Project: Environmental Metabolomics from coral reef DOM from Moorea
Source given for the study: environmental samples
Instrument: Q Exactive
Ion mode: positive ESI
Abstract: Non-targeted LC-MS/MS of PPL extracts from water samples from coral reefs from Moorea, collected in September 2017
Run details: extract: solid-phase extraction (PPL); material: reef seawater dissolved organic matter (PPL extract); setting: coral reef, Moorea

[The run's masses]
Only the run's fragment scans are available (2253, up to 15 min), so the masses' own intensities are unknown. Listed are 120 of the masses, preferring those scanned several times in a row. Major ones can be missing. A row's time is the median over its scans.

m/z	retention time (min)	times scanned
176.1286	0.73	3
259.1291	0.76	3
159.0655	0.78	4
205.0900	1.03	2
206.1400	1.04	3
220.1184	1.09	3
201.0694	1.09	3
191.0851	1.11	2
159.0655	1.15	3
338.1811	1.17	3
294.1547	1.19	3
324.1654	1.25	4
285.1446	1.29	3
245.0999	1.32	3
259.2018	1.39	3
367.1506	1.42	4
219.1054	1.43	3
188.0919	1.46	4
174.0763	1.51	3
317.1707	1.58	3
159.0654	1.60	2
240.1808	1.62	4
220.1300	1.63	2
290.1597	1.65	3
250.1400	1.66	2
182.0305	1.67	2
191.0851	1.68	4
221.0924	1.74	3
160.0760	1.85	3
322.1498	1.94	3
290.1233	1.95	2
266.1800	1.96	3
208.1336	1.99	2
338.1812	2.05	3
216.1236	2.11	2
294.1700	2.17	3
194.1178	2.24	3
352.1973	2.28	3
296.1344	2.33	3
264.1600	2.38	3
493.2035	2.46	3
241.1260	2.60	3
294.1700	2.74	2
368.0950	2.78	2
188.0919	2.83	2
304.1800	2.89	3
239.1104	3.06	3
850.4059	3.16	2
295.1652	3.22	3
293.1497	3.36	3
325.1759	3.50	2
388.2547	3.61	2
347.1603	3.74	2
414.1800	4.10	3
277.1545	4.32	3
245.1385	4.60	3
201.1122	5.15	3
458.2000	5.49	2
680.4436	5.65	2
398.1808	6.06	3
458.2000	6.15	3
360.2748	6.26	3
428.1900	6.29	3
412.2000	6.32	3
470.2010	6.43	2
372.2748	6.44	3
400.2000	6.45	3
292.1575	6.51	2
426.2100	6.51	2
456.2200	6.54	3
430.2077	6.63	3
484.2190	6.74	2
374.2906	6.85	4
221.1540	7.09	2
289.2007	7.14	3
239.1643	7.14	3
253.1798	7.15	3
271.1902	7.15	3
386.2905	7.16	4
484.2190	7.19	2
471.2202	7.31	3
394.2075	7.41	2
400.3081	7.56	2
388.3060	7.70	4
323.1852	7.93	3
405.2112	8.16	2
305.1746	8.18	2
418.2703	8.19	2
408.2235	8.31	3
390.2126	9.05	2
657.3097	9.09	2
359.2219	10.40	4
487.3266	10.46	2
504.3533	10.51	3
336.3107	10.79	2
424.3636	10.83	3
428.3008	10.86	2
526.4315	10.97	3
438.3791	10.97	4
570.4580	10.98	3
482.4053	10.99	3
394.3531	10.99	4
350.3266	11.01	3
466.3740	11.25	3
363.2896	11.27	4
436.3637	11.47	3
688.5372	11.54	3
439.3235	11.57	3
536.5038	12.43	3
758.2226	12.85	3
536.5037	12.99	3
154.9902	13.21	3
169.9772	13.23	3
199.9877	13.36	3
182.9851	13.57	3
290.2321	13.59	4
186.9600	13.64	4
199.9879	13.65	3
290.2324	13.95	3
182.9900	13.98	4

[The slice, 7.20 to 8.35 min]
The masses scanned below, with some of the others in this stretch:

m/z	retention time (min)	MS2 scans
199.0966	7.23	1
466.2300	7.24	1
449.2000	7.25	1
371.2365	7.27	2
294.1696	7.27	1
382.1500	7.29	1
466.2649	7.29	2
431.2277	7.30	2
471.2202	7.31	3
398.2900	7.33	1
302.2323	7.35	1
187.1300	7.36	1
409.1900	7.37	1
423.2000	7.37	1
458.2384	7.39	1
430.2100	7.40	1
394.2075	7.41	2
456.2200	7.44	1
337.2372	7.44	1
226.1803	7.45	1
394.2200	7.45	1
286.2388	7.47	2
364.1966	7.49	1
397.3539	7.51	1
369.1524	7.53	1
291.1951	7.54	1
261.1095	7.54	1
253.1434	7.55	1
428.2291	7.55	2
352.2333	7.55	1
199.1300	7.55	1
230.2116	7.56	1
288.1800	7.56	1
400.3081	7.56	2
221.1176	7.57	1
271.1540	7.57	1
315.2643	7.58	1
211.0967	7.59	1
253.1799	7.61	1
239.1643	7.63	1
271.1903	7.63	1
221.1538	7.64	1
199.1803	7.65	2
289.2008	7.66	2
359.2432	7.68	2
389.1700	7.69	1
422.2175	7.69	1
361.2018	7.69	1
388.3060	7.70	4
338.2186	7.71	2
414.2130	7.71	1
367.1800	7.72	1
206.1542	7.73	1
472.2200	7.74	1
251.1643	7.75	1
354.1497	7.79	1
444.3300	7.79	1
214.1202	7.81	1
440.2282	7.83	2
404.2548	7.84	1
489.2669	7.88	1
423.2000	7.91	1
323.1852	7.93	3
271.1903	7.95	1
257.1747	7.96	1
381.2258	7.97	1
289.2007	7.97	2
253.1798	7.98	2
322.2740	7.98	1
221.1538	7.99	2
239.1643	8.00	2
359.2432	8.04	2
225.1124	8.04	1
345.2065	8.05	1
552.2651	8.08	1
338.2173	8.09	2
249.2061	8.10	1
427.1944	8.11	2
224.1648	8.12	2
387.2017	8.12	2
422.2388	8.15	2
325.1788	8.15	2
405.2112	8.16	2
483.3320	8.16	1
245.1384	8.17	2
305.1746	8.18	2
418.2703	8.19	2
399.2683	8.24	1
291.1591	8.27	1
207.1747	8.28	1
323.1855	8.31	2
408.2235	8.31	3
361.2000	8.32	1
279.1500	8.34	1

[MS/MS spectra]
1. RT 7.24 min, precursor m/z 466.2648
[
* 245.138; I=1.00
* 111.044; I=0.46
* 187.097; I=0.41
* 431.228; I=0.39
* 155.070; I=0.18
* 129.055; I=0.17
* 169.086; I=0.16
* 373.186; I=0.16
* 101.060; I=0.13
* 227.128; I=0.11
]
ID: Likely formula C21H36O10 ([M+NH4]+, ion C21H40NO10+). Confidence 0.95.
Annotated peaks: m/z 101.060 C5H9O2+ | m/z 111.044 C6H7O2+ | m/z 129.055 C6H9O3+ | m/z 155.070 C8H11O3+ | m/z 169.086 C9H13O3+ | m/z 187.097 C9H15O4+ | m/z 227.128 C12H19O4+ | m/z 245.138 C12H21O5+ | m/z 373.186 C18H29O8+ | m/z 431.228 C21H35O9+ loss of H2O + NH3

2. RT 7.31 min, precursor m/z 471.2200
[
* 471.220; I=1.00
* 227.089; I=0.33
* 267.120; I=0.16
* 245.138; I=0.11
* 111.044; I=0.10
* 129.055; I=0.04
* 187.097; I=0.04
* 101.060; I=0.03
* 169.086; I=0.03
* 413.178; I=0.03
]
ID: Elutes with scan 1, and the two masses fit one molecule, C21H36O10, as [M+NH4]+ there and [M+Na]+ here. That would make the ion C21H36NaO10+.
Annotated peaks: m/z 101.060 C5H9O2+ | m/z 111.044 C6H7O2+ | m/z 129.055 C6H9O3+ | m/z 169.086 C9H13O3+ | m/z 187.097 C9H15O4+ | m/z 227.089 C9H16NaO5+ | m/z 245.138 C12H21O5+ | m/z 267.120 C12H20NaO5+ | m/z 413.178 C18H30NaO9+ loss of C3H6O | m/z 471.220 C21H36NaO10+ (precursor)

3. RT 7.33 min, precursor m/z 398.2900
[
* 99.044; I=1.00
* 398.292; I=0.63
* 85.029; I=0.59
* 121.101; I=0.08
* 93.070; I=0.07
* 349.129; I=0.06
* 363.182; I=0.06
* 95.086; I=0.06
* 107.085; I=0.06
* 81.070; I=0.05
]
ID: acylcarnitine; CAR 15:2;O; C22H39NO5; [M+H]+. The places of the oxygens and of any double bond are not determined.
Annotated peaks: m/z 81.070 C6H9+ | m/z 85.029 C4H5O2+ | m/z 93.070 C7H9+ | m/z 95.086 C7H11+ | m/z 99.044 C5H7O2+ | m/z 107.085 C8H11+ | m/z 121.101 C9H13+ | m/z 398.292 C22H40NO5+ (precursor)

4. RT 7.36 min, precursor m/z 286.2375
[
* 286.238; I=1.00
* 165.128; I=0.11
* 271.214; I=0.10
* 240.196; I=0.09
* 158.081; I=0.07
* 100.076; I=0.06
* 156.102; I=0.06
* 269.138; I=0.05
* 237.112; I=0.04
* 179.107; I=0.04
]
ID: Best ion formula, uncertain: C16H32NO3+. Confidence 0.82.
Annotated peaks: m/z 100.076 C5H10NO+ | m/z 156.102 C8H14NO2+ | m/z 158.081 C7H12NO3+ | m/z 240.196 C14H26NO2+ loss of C2H6O | m/z 286.238 C16H32NO3+ (precursor)

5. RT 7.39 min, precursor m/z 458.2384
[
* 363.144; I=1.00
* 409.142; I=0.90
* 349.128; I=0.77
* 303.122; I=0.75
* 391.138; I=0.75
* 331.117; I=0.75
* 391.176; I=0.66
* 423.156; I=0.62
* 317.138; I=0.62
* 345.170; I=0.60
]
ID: Likely formula C22H32O9 ([M+NH4]+, ion C22H36NO9+).

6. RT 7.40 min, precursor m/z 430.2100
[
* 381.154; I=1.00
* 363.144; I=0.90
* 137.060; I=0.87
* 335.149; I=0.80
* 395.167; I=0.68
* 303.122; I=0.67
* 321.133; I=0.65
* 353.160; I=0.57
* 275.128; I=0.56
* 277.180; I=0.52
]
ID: Likely formula C20H28O9 ([M+NH4]+, ion C20H32NO9+). Confidence 0.96.
Annotated peaks: m/z 137.060 C8H9O2+ | m/z 277.180 C17H25O3+ | m/z 303.122 C17H19O5+ | m/z 321.133 C17H21O6+ | m/z 335.149 C18H23O6+ | m/z 353.160 C18H25O7+ loss of C2H7NO2 | m/z 363.144 C19H23O7+ | m/z 381.154 C19H25O8+

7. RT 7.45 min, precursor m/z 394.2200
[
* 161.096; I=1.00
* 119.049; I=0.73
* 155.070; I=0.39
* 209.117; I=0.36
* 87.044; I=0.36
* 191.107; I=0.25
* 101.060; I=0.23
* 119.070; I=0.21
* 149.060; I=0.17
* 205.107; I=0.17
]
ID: Best ion formula, uncertain: C19H33NNaO6+. This ion alone may not settle the call. Confidence 0.85.
Annotated peaks: m/z 87.044 C4H7O2+ | m/z 101.060 C5H9O2+ | m/z 119.049 C8H7O+ | m/z 119.070 C5H11O3+ | m/z 149.060 C9H9O2+ | m/z 155.070 C8H11O3+ | m/z 161.096 C11H13O+ | m/z 191.107 C12H15O2+ | m/z 205.107 C9H17O5+ | m/z 209.117 C12H17O3+

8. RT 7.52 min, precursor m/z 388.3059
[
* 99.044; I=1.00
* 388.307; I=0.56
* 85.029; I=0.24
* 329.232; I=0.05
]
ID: The ion is C21H42NO5+. Confidence 0.99.
Annotated peaks: m/z 85.029 C4H5O2+ | m/z 99.044 C5H7O2+ | m/z 329.232 C18H33O5+ loss of C3H9N | m/z 388.307 C21H42NO5+ (precursor)

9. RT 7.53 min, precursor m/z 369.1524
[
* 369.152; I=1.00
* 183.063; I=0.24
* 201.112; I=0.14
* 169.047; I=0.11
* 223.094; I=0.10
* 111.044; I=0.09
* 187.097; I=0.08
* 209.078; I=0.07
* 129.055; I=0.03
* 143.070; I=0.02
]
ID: Likely formula C16H26O8 ([M+Na]+, ion C16H26NaO8+). Confidence 0.96. Class: Carboxylic acids and derivatives.
Annotated peaks: m/z 111.044 C6H7O2+ | m/z 129.055 C6H9O3+ | m/z 143.070 C7H11O3+ | m/z 169.047 C6H10NaO4+ | m/z 183.063 C7H12NaO4+ | m/z 187.097 C9H15O4+ | m/z 201.112 C10H17O4+ | m/z 209.078 C9H14NaO4+ | m/z 223.094 C10H16NaO4+ | m/z 369.152 C16H26NaO8+ (precursor)

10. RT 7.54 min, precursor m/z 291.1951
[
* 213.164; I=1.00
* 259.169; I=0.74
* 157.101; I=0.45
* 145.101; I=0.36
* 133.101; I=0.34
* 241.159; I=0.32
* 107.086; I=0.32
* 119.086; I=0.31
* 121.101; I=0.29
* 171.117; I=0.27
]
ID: The ion is C18H27O3+. Confidence 1.00.
Annotated peaks: m/z 107.086 C8H11+ | m/z 119.086 C9H11+ | m/z 121.101 C9H13+ | m/z 133.101 C10H13+ | m/z 145.101 C11H13+ | m/z 157.101 C12H13+ | m/z 171.117 C13H15+ | m/z 213.164 C16H21+ loss of C2H6O3 | m/z 241.159 C17H21O+ | m/z 259.169 C17H23O2+ loss of CH4O

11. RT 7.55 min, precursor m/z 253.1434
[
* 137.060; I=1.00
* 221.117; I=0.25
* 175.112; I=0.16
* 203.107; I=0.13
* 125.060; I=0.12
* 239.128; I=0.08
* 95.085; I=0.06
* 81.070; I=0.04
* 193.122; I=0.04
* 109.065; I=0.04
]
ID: The ion is C14H21O4+. Confidence 1.00.
Annotated peaks: m/z 81.070 C6H9+ | m/z 95.085 C7H11+ | m/z 125.060 C7H9O2+ | m/z 137.060 C8H9O2+ | m/z 175.112 C12H15O+ loss of C2H6O3 | m/z 193.122 C12H17O2+ loss of C2H4O2 | m/z 203.107 C13H15O2+ | m/z 221.117 C13H17O3+ loss of CH4O | m/z 239.128 C13H19O4+ loss of CH2

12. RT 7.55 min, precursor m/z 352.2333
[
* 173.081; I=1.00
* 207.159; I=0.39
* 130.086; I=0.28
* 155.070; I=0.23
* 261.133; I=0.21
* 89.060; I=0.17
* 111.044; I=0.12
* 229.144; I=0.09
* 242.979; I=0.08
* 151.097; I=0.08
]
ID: The ion is C16H34NO7+. Confidence 1.00.
Annotated peaks: m/z 89.060 C4H9O2+ | m/z 111.044 C6H7O2+ | m/z 151.097 C6H15O4+ | m/z 155.070 C8H11O3+ | m/z 173.081 C8H13O4+ | m/z 207.159 C10H23O4+

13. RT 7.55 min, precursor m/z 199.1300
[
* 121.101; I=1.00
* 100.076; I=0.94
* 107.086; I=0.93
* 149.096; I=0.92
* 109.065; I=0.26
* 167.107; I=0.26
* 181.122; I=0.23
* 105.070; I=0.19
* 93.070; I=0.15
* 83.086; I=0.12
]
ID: The ion is C11H19O3+. Confidence 0.91.
Annotated peaks: m/z 83.086 C6H11+ | m/z 93.070 C7H9+ | m/z 105.070 C8H9+ | m/z 107.086 C8H11+ loss of C3H8O3 | m/z 109.065 C7H9O+ loss of C4H10O2 | m/z 121.101 C9H13+ loss of C2H6O3 | m/z 149.096 C10H13O+ | m/z 167.107 C10H15O2+ loss of CH4O | m/z 181.122 C11H17O2+ loss of H2O

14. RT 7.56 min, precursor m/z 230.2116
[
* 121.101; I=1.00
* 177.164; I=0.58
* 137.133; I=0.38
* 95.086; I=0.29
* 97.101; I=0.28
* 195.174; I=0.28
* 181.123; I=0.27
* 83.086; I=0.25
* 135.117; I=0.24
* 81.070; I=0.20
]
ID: The ion is C13H28NO2+. Confidence 0.99. Class: Fatty Acyls.
Annotated peaks: m/z 81.070 C6H9+ | m/z 83.086 C6H11+ | m/z 95.086 C7H11+ | m/z 97.101 C7H13+ | m/z 121.101 C9H13+ | m/z 135.117 C10H15+ | m/z 137.133 C10H17+ | m/z 177.164 C13H21+ loss of 2 H2O + NH3 | m/z 195.174 C13H23O+ loss of H2O + NH3

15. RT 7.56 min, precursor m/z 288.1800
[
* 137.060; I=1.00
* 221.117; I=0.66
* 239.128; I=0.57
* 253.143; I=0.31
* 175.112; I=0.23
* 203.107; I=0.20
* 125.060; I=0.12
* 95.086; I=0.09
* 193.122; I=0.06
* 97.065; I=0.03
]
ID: Likely formula C14H22O5 ([M+NH4]+, ion C14H26NO5+). Confidence 0.99.
Annotated peaks: m/z 95.086 C7H11+ | m/z 125.060 C7H9O2+ | m/z 137.060 C8H9O2+ | m/z 175.112 C12H15O+ | m/z 193.122 C12H17O2+ | m/z 203.107 C13H15O2+ | m/z 221.117 C13H17O3+ | m/z 239.128 C13H19O4+ | m/z 253.143 C14H21O4+ loss of H2O + NH3

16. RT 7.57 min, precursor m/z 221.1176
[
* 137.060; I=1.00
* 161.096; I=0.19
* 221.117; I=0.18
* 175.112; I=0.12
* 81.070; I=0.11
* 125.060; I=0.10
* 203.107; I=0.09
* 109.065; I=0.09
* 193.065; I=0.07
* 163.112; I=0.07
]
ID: The ion is C13H17O3+. Confidence 1.00.
Annotated peaks: m/z 81.070 C6H9+ | m/z 109.065 C7H9O+ | m/z 125.060 C7H9O2+ loss of C6H8O | m/z 137.060 C8H9O2+ loss of C5H8O | m/z 161.096 C11H13O+ loss of C2H4O2 | m/z 163.112 C11H15O+ loss of C2H2O2 | m/z 175.112 C12H15O+ loss of CH2O2 | m/z 203.107 C13H15O2+ loss of H2O | m/z 221.117 C13H17O3+ (precursor)

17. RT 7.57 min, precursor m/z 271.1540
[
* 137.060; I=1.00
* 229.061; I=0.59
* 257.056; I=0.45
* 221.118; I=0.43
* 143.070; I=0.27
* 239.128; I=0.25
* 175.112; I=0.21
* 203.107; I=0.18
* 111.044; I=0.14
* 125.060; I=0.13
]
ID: Elutes with scan 15, and together they fit one molecule, C14H22O5, as [M+NH4]+ there and [M+H]+ here. So this ion is probably C14H23O5+.
Annotated peaks: m/z 111.044 C6H7O2+ | m/z 125.060 C7H9O2+ | m/z 137.060 C8H9O2+ | m/z 143.070 C7H11O3+ | m/z 175.112 C12H15O+ | m/z 203.107 C13H15O2+ | m/z 221.118 C13H17O3+ | m/z 239.128 C13H19O4+ loss of CH4O

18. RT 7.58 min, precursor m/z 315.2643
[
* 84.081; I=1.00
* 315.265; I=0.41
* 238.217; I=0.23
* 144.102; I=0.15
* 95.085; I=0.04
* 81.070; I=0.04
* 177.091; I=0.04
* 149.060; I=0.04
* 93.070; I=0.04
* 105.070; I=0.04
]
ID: Likely formula C17H34N2O3 ([M+H]+, ion C17H35N2O3+). Confidence 0.92.
Annotated peaks: m/z 81.070 C6H9+ | m/z 84.081 C5H10N+ | m/z 95.085 C7H11+ | m/z 144.102 C7H14NO2+ | m/z 238.217 C15H28NO+ loss of C2H7NO2 | m/z 315.265 C17H35N2O3+ (precursor)

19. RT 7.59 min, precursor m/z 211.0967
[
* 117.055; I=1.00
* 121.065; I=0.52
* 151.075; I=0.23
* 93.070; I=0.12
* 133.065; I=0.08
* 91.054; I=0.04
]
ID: The ion is C11H15O4+. Confidence 1.00. Class: Phenol ethers.
Annotated peaks: m/z 91.054 C7H7+ | m/z 93.070 C7H9+ | m/z 117.055 C5H9O3+ loss of C6H6O | m/z 121.065 C8H9O+ loss of C3H6O3 | m/z 133.065 C9H9O+ loss of C2H6O3 | m/z 151.075 C9H11O2+ loss of C2H4O2

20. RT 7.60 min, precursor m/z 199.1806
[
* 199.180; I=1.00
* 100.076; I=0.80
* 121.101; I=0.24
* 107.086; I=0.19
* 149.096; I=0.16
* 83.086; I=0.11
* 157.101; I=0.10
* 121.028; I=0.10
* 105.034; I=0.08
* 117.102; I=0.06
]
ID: Likely formula C11H22N2O ([M+H]+, ion C11H23N2O+). Confidence 0.94.
Annotated peaks: m/z 83.086 C6H11+ | m/z 100.076 C5H10NO+ loss of C6H13N | m/z 107.086 C8H11+ | m/z 117.102 C5H13N2O+ loss of C6H10 | m/z 121.101 C9H13+ | m/z 199.180 C11H23N2O+ (precursor)

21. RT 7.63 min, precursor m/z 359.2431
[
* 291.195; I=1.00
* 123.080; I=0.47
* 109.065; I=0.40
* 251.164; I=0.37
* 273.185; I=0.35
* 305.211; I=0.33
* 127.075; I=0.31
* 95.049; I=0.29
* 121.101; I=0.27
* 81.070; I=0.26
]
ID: Likely formula C19H34O6 ([M+H]+, ion C19H35O6+). Confidence 0.97. Class: Fatty Acyls.
Annotated peaks: m/z 81.070 C6H9+ | m/z 95.049 C6H7O+ | m/z 109.065 C7H9O+ | m/z 121.101 C9H13+ | m/z 123.080 C8H11O+ | m/z 127.075 C7H11O2+ | m/z 273.185 C18H25O2+ | m/z 291.195 C18H27O3+ | m/z 305.211 C19H29O3+ loss of 3 H2O

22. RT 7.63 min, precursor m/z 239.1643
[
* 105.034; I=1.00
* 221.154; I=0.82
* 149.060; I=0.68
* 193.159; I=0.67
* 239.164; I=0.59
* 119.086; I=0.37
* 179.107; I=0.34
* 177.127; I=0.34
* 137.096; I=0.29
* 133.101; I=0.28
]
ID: The ion is C14H23O3+. Confidence 1.00.
Annotated peaks: m/z 105.034 C7H5O+ | m/z 119.086 C9H11+ | m/z 133.101 C10H13+ | m/z 137.096 C9H13O+ | m/z 177.127 C12H17O+ loss of C2H6O2 | m/z 179.107 C11H15O2+ loss of C3H8O | m/z 193.159 C13H21O+ loss of CH2O2 | m/z 221.154 C14H21O2+ loss of H2O | m/z 239.164 C14H23O3+ (precursor)

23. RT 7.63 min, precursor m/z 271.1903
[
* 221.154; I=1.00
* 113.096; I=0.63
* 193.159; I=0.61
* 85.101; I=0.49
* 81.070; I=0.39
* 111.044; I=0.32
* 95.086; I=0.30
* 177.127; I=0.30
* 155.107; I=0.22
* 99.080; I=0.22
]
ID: Likely formula C15H26O4 ([M+H]+, ion C15H27O4+). Confidence 0.84.
Annotated peaks: m/z 81.070 C6H9+ | m/z 85.101 C6H13+ | m/z 95.086 C7H11+ | m/z 99.080 C6H11O+ | m/z 111.044 C6H7O2+ | m/z 113.096 C7H13O+ | m/z 155.107 C9H15O2+ | m/z 177.127 C12H17O+ | m/z 193.159 C13H21O+ loss of C2H6O3 | m/z 221.154 C14H21O2+

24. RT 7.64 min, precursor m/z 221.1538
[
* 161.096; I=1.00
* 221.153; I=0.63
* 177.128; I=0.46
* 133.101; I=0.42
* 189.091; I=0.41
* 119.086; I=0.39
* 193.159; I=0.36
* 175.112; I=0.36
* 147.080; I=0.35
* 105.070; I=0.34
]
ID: The ion is C14H21O2+. Confidence 1.00.
Annotated peaks: m/z 105.070 C8H9+ | m/z 119.086 C9H11+ | m/z 133.101 C10H13+ loss of C4H8O2 | m/z 147.080 C10H11O+ loss of C4H10O | m/z 161.096 C11H13O+ loss of C3H8O | m/z 175.112 C12H15O+ loss of C2H6O | m/z 177.128 C12H17O+ loss of C2H4O | m/z 193.159 C13H21O+ loss of CO | m/z 221.153 C14H21O2+ (precursor)

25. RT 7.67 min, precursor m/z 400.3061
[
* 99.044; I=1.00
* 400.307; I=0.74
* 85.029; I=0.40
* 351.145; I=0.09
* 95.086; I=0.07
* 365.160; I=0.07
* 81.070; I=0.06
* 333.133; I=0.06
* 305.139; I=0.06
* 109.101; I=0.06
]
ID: The ion is C22H42NO5+. Confidence 0.96.
Annotated peaks: m/z 81.070 C6H9+ | m/z 85.029 C4H5O2+ | m/z 95.086 C7H11+ | m/z 99.044 C5H7O2+ | m/z 109.101 C8H13+ | m/z 400.307 C22H42NO5+ (precursor)

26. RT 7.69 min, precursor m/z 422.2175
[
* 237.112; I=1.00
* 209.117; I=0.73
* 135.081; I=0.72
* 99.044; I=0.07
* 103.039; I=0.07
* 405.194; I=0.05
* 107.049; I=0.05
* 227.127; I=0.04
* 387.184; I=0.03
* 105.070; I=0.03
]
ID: Likely formula C22H28O7 ([M+NH4]+, ion C22H32NO7+). Confidence 0.99. Class: Benzene and substituted derivatives.
Annotated peaks: m/z 99.044 C5H7O2+ | m/z 103.039 C4H7O3+ | m/z 107.049 C7H7O+ | m/z 135.081 C9H11O+ | m/z 209.117 C12H17O3+ | m/z 237.112 C13H17O4+

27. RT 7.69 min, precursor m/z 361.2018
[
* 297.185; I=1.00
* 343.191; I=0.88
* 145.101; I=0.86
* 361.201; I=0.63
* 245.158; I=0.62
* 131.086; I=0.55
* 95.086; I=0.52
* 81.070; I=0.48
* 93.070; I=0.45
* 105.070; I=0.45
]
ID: The ion is C21H29O5+. Confidence 1.00.
Annotated peaks: m/z 81.070 C6H9+ | m/z 93.070 C7H9+ | m/z 95.086 C7H11+ | m/z 105.070 C8H9+ | m/z 131.086 C10H11+ | m/z 145.101 C11H13+ | m/z 297.185 C20H25O2+ loss of CH2O2 + H2O | m/z 343.191 C21H27O4+ loss of H2O | m/z 361.201 C21H29O5+ (precursor)

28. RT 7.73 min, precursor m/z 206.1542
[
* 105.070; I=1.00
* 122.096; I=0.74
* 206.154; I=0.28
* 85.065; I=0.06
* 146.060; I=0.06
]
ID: The ion is C13H20NO+. Confidence 1.00. Class: Fatty Acyls.
Annotated peaks: m/z 85.065 C5H9O+ | m/z 105.070 C8H9+ | m/z 122.096 C8H12N+ loss of C5H8O | m/z 206.154 C13H20NO+ (precursor)

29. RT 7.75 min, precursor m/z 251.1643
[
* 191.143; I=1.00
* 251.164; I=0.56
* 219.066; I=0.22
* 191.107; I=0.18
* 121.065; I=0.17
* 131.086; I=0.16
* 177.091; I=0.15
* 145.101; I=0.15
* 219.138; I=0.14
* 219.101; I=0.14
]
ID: Likely formula C15H22O3 ([M+H]+, ion C15H23O3+). Confidence 0.81.
Annotated peaks: m/z 121.065 C8H9O+ | m/z 131.086 C10H11+ | m/z 145.101 C11H13+ | m/z 177.091 C11H13O2+ loss of C4H10O | m/z 191.107 C12H15O2+ loss of C3H8O | m/z 191.143 C13H19O+ loss of C2H4O2 | m/z 219.138 C14H19O2+ loss of CH4O | m/z 251.164 C15H23O3+ (precursor)

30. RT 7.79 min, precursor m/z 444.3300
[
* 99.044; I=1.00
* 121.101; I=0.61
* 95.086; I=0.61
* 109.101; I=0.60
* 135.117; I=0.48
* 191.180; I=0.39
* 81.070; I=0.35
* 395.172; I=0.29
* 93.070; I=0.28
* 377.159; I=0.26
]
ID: By mass alone: 135.117 C10H15+, 121.101 C9H13+, 109.101 C8H13+, 99.044 C5H7O2+, 95.086 C7H11+, 93.070 C7H9+, 81.070 C6H9+. No confident formula. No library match.

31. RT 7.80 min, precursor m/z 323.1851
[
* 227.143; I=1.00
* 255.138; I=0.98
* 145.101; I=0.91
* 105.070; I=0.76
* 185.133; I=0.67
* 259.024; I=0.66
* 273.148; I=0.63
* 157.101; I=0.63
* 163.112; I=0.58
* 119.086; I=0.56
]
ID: The ion is C18H27O5+. Confidence 1.00.
Annotated peaks: m/z 105.070 C8H9+ | m/z 119.086 C9H11+ | m/z 145.101 C11H13+ | m/z 157.101 C12H13+ | m/z 163.112 C11H15O+ | m/z 185.133 C14H17+ | m/z 227.143 C16H19O+ | m/z 255.138 C17H19O2+ | m/z 273.148 C17H21O3+

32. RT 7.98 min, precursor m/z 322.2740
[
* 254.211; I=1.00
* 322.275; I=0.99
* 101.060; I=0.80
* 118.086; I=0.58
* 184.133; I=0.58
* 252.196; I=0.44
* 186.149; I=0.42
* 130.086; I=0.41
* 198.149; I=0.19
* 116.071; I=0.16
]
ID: The ion is C20H36NO2+. Confidence 0.95.
Annotated peaks: m/z 101.060 C5H9O2+ | m/z 116.071 C5H10NO2+ | m/z 118.086 C5H12NO2+ | m/z 130.086 C6H12NO2+ | m/z 184.133 C10H18NO2+ | m/z 186.149 C10H20NO2+ | m/z 198.149 C11H20NO2+ | m/z 252.196 C15H26NO2+ loss of C5H10 | m/z 254.211 C15H28NO2+ loss of C5H8 | m/z 322.275 C20H36NO2+ (precursor)

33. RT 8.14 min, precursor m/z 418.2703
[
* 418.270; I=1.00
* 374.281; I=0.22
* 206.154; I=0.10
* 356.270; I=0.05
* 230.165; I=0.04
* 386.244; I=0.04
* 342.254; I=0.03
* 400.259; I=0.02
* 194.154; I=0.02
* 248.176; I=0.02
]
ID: Likely formula C23H35N3O4 ([M+H]+, ion C23H36N3O4+). Confidence 0.83.
Chance of each structure for C23H35N3O4 [M+H]+: CN=C(N)N1CCCC2(C1)C1CCC3CCCC4C(O)(COC)C(C(=O)O)=C(C1)C342 8% | CN=C(N)N1CCC2CCC3C(O)(COC)C(C(=O)O)=C4CC5CCC(C)C43C25C1 7% | CCC1C=CCCC2(CC3CCC4C(C(=O)OC)C5(CCCC(C)O5)N=C(N2)N34)O1 (in silico) 7% | CCC1C=CCCC2(CC3CCC4C(C(=O)O)C5(CCCC(CC)O5)NC(=N2)N34)O1 (in silico) 3% | other 75%
Annotated peaks: m/z 194.154 C12H20NO+ | m/z 206.154 C13H20NO+ | m/z 230.165 C14H20N3+ | m/z 248.176 C14H22N3O+ | m/z 342.254 C21H32N3O+ loss of C2H4O3 | m/z 356.270 C22H34N3O+ loss of CH2O3 | m/z 374.281 C22H36N3O2+ loss of CO2 | m/z 386.244 C22H32N3O3+ loss of CH4O | m/z 400.259 C23H34N3O3+ loss of H2O | m/z 418.270 C23H36N3O4+ (precursor)

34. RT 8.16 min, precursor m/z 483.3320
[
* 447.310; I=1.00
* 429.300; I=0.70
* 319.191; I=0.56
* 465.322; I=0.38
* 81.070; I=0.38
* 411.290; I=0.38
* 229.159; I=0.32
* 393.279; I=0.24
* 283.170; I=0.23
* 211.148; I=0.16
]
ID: Likely formula C27H46O7 ([M+H]+, ion C27H47O7+). Confidence 0.97. Class: Steroids and steroid derivatives.
Annotated peaks: m/z 81.070 C6H9+ | m/z 211.148 C16H19+ | m/z 229.159 C16H21O+ | m/z 393.279 C27H37O2+ | m/z 411.290 C27H39O3+ | m/z 429.300 C27H41O4+ loss of 3 H2O | m/z 447.310 C27H43O5+ loss of 2 H2O | m/z 465.322 C27H45O6+ loss of H2O

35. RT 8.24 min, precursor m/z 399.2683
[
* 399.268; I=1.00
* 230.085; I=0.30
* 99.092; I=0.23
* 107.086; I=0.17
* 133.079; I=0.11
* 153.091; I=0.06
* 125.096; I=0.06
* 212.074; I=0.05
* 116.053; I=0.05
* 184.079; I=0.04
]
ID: By mass alone: 125.096 C8H13O+, 107.086 C8H11+, 99.092 C5H11N2+. Formula candidates: C21H39N2O3S+, score 0.34. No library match.

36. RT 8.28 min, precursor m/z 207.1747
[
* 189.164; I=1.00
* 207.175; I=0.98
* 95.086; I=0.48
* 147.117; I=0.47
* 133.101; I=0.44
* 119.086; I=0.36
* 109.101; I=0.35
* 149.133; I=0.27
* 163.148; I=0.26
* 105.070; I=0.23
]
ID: The ion is C14H23O+. Confidence 1.00.
Annotated peaks: m/z 95.086 C7H11+ | m/z 105.070 C8H9+ | m/z 109.101 C8H13+ loss of C6H10O | m/z 119.086 C9H11+ loss of C5H12O | m/z 133.101 C10H13+ loss of C4H10O | m/z 147.117 C11H15+ loss of C3H8O | m/z 149.133 C11H17+ loss of C3H6O | m/z 163.148 C12H19+ loss of C2H4O | m/z 189.164 C14H21+ loss of H2O | m/z 207.175 C14H23O+ (precursor)

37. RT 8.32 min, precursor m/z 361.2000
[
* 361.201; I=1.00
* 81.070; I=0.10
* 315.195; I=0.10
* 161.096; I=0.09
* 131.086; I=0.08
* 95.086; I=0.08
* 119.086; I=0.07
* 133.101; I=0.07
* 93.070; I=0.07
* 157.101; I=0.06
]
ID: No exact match. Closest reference: 7-hydroxy-1,4a-dimethyl-9-oxo-7-propan-2-yl-2,3,4,4b,5,6,10,10a-octahydrophenanthrene-1-carboxylic acid, CC(C)C1(O)C=C2C(=O)CC3C(C)(C(=O)O)CCCC3(C)C2CC1 ([M+H-H2O]+ 317.2111), shifted by +43.9898 (+CO2). That gives C21H29O5+. The formula is firmer than the structure.
Annotated peaks: m/z 81.070 C6H9+ | m/z 93.070 C7H9+ | m/z 95.086 C7H11+ | m/z 119.086 C9H11+ | m/z 131.086 C10H11+ | m/z 133.101 C10H13+ | m/z 157.101 C12H13+ | m/z 161.096 C11H13O+ | m/z 315.195 C20H27O3+ loss of CH2O2 | m/z 361.201 C21H29O5+ (precursor)

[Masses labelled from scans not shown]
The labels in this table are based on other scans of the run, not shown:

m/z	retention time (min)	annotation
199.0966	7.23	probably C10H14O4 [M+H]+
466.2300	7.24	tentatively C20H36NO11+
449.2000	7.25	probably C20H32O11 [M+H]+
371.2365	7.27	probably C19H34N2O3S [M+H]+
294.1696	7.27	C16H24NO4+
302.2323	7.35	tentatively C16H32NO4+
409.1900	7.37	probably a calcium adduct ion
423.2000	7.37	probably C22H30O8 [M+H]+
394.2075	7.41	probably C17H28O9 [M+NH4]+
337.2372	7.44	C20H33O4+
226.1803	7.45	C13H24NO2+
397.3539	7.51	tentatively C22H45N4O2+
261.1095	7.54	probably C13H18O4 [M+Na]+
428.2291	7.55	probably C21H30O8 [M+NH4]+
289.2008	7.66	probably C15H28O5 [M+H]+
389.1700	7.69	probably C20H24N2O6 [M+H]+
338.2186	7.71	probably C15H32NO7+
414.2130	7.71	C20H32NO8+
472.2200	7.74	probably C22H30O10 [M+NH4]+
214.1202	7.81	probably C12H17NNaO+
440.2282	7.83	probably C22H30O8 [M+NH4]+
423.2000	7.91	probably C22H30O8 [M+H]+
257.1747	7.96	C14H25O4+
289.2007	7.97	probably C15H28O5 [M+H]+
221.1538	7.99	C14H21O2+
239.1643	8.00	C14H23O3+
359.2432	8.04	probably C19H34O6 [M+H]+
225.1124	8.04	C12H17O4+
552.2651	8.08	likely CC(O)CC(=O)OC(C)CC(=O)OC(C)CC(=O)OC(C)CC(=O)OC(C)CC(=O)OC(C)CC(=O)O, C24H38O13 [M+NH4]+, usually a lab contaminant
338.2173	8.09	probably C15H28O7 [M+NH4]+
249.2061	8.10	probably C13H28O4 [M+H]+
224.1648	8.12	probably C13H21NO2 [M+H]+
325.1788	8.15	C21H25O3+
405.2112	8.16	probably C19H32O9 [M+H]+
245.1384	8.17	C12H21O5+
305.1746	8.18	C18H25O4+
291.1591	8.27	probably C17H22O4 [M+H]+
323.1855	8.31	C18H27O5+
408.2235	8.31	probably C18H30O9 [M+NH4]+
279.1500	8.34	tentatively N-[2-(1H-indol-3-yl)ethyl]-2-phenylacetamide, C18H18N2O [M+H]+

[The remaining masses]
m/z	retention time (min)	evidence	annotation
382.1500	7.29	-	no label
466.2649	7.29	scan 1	probably C21H36O10 [M+NH4]+
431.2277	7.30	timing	probably [M+H-H2O]+ of the molecule that gives 466.2649 (C21H36O10)
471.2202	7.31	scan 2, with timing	probably [M+Na]+ of the molecule that gives 466.2649 (C21H36O10)
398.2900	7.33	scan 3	CAR 15:2;O, C22H39NO5 [M+H]+
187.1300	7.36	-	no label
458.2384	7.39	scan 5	probably C22H32O9 [M+NH4]+
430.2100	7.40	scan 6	probably C20H28O9 [M+NH4]+
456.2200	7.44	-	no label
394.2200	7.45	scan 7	tentatively C19H33NNaO6+
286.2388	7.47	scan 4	tentatively C16H32NO3+
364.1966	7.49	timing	probably [M+NH4]+ of the molecule that gives 369.1524 (C16H26O8)
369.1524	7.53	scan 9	probably C16H26O8 [M+Na]+
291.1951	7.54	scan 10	C18H27O3+
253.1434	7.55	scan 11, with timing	probably [M+H-H2O]+ of the molecule that gives 271.1540 (C14H22O5)
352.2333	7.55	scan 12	C16H34NO7+
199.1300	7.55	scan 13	C11H19O3+
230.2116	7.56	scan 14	C13H28NO2+
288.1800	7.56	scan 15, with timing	probably [M+NH4]+ of the molecule that gives 271.1540 (C14H22O5)
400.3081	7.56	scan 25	C22H42NO5+
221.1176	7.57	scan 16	C13H17O3+
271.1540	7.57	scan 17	probably C14H22O5 [M+H]+
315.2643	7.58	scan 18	probably C17H34N2O3 [M+H]+
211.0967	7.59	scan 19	C11H15O4+
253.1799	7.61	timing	probably [M+H-2H2O]+ of the molecule that gives 289.2008 (C15H28O5)
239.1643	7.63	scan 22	C14H23O3+
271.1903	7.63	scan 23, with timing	probably [M+H-H2O]+ of the molecule that gives 289.2008 (C15H28O5)
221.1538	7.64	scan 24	C14H21O2+
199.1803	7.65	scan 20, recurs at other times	probably C11H22N2O [M+H]+ (perhaps background, or a peak's tail)
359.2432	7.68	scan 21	probably C19H34O6 [M+H]+
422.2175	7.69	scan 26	probably C22H28O7 [M+NH4]+
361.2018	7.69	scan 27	C21H29O5+
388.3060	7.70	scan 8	C21H42NO5+
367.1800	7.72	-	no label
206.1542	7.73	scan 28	C13H20NO+
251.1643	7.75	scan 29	probably C15H22O3 [M+H]+
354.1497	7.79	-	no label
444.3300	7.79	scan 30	no label
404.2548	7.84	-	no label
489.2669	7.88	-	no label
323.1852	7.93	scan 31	C18H27O5+
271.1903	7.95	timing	probably [M+H-H2O]+ of the molecule that gives 289.2007 (C15H28O5)
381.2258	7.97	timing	probably [M+Na]+ of the molecule that gives 359.2432 (C19H34O6)
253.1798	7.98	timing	probably [M+H-2H2O]+ of the molecule that gives 289.2007 (C15H28O5)
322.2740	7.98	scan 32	C20H36NO2+
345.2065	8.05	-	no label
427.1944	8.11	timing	probably [M+Na]+ of the molecule that gives 405.2112 (C19H32O9)
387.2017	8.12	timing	probably [M+H-H2O]+ of the molecule that gives 405.2112 (C19H32O9)
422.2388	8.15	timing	probably [M+NH4]+ of the molecule that gives 405.2112 (C19H32O9)
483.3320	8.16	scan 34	probably C27H46O7 [M+H]+
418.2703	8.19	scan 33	probably C23H35N3O4 [M+H]+
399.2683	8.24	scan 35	no label
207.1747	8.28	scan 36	C14H23O+
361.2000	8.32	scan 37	C21H29O5+

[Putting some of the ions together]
- At 7.29 min, 3 masses probably come from one molecule, C21H36O10: 466.2649 [M+NH4]+, 471.2202 [M+Na]+ and 431.2277 [M+H-H2O]+.
- At 7.53 min, 2 masses probably come from one molecule, C16H26O8: 369.1524 [M+Na]+ and 364.1966 [M+NH4]+.
- At 7.57 min, 3 masses probably come from one molecule, C14H22O5: 271.1540 [M+H]+, 288.1800 [M+NH4]+ and 253.1434 [M+H-H2O]+.
- At 7.66 min, 3 masses probably come from one molecule, C15H28O5: 289.2008 [M+H]+, 271.1903 [M+H-H2O]+ and 253.1799 [M+H-2H2O]+.
- At 7.97 min, 3 masses probably come from one molecule, C15H28O5: 289.2007 [M+H]+, 271.1903 [M+H-H2O]+ and 253.1798 [M+H-2H2O]+.
- At 8.04 min, 2 masses probably come from one molecule, C19H34O6: 359.2432 [M+H]+ and 381.2258 [M+Na]+.
- At 8.16 min, 4 masses probably come from one molecule, C19H32O9: 405.2112 [M+H]+, 427.1944 [M+Na]+, 422.2388 [M+NH4]+ and 387.2017 [M+H-H2O]+.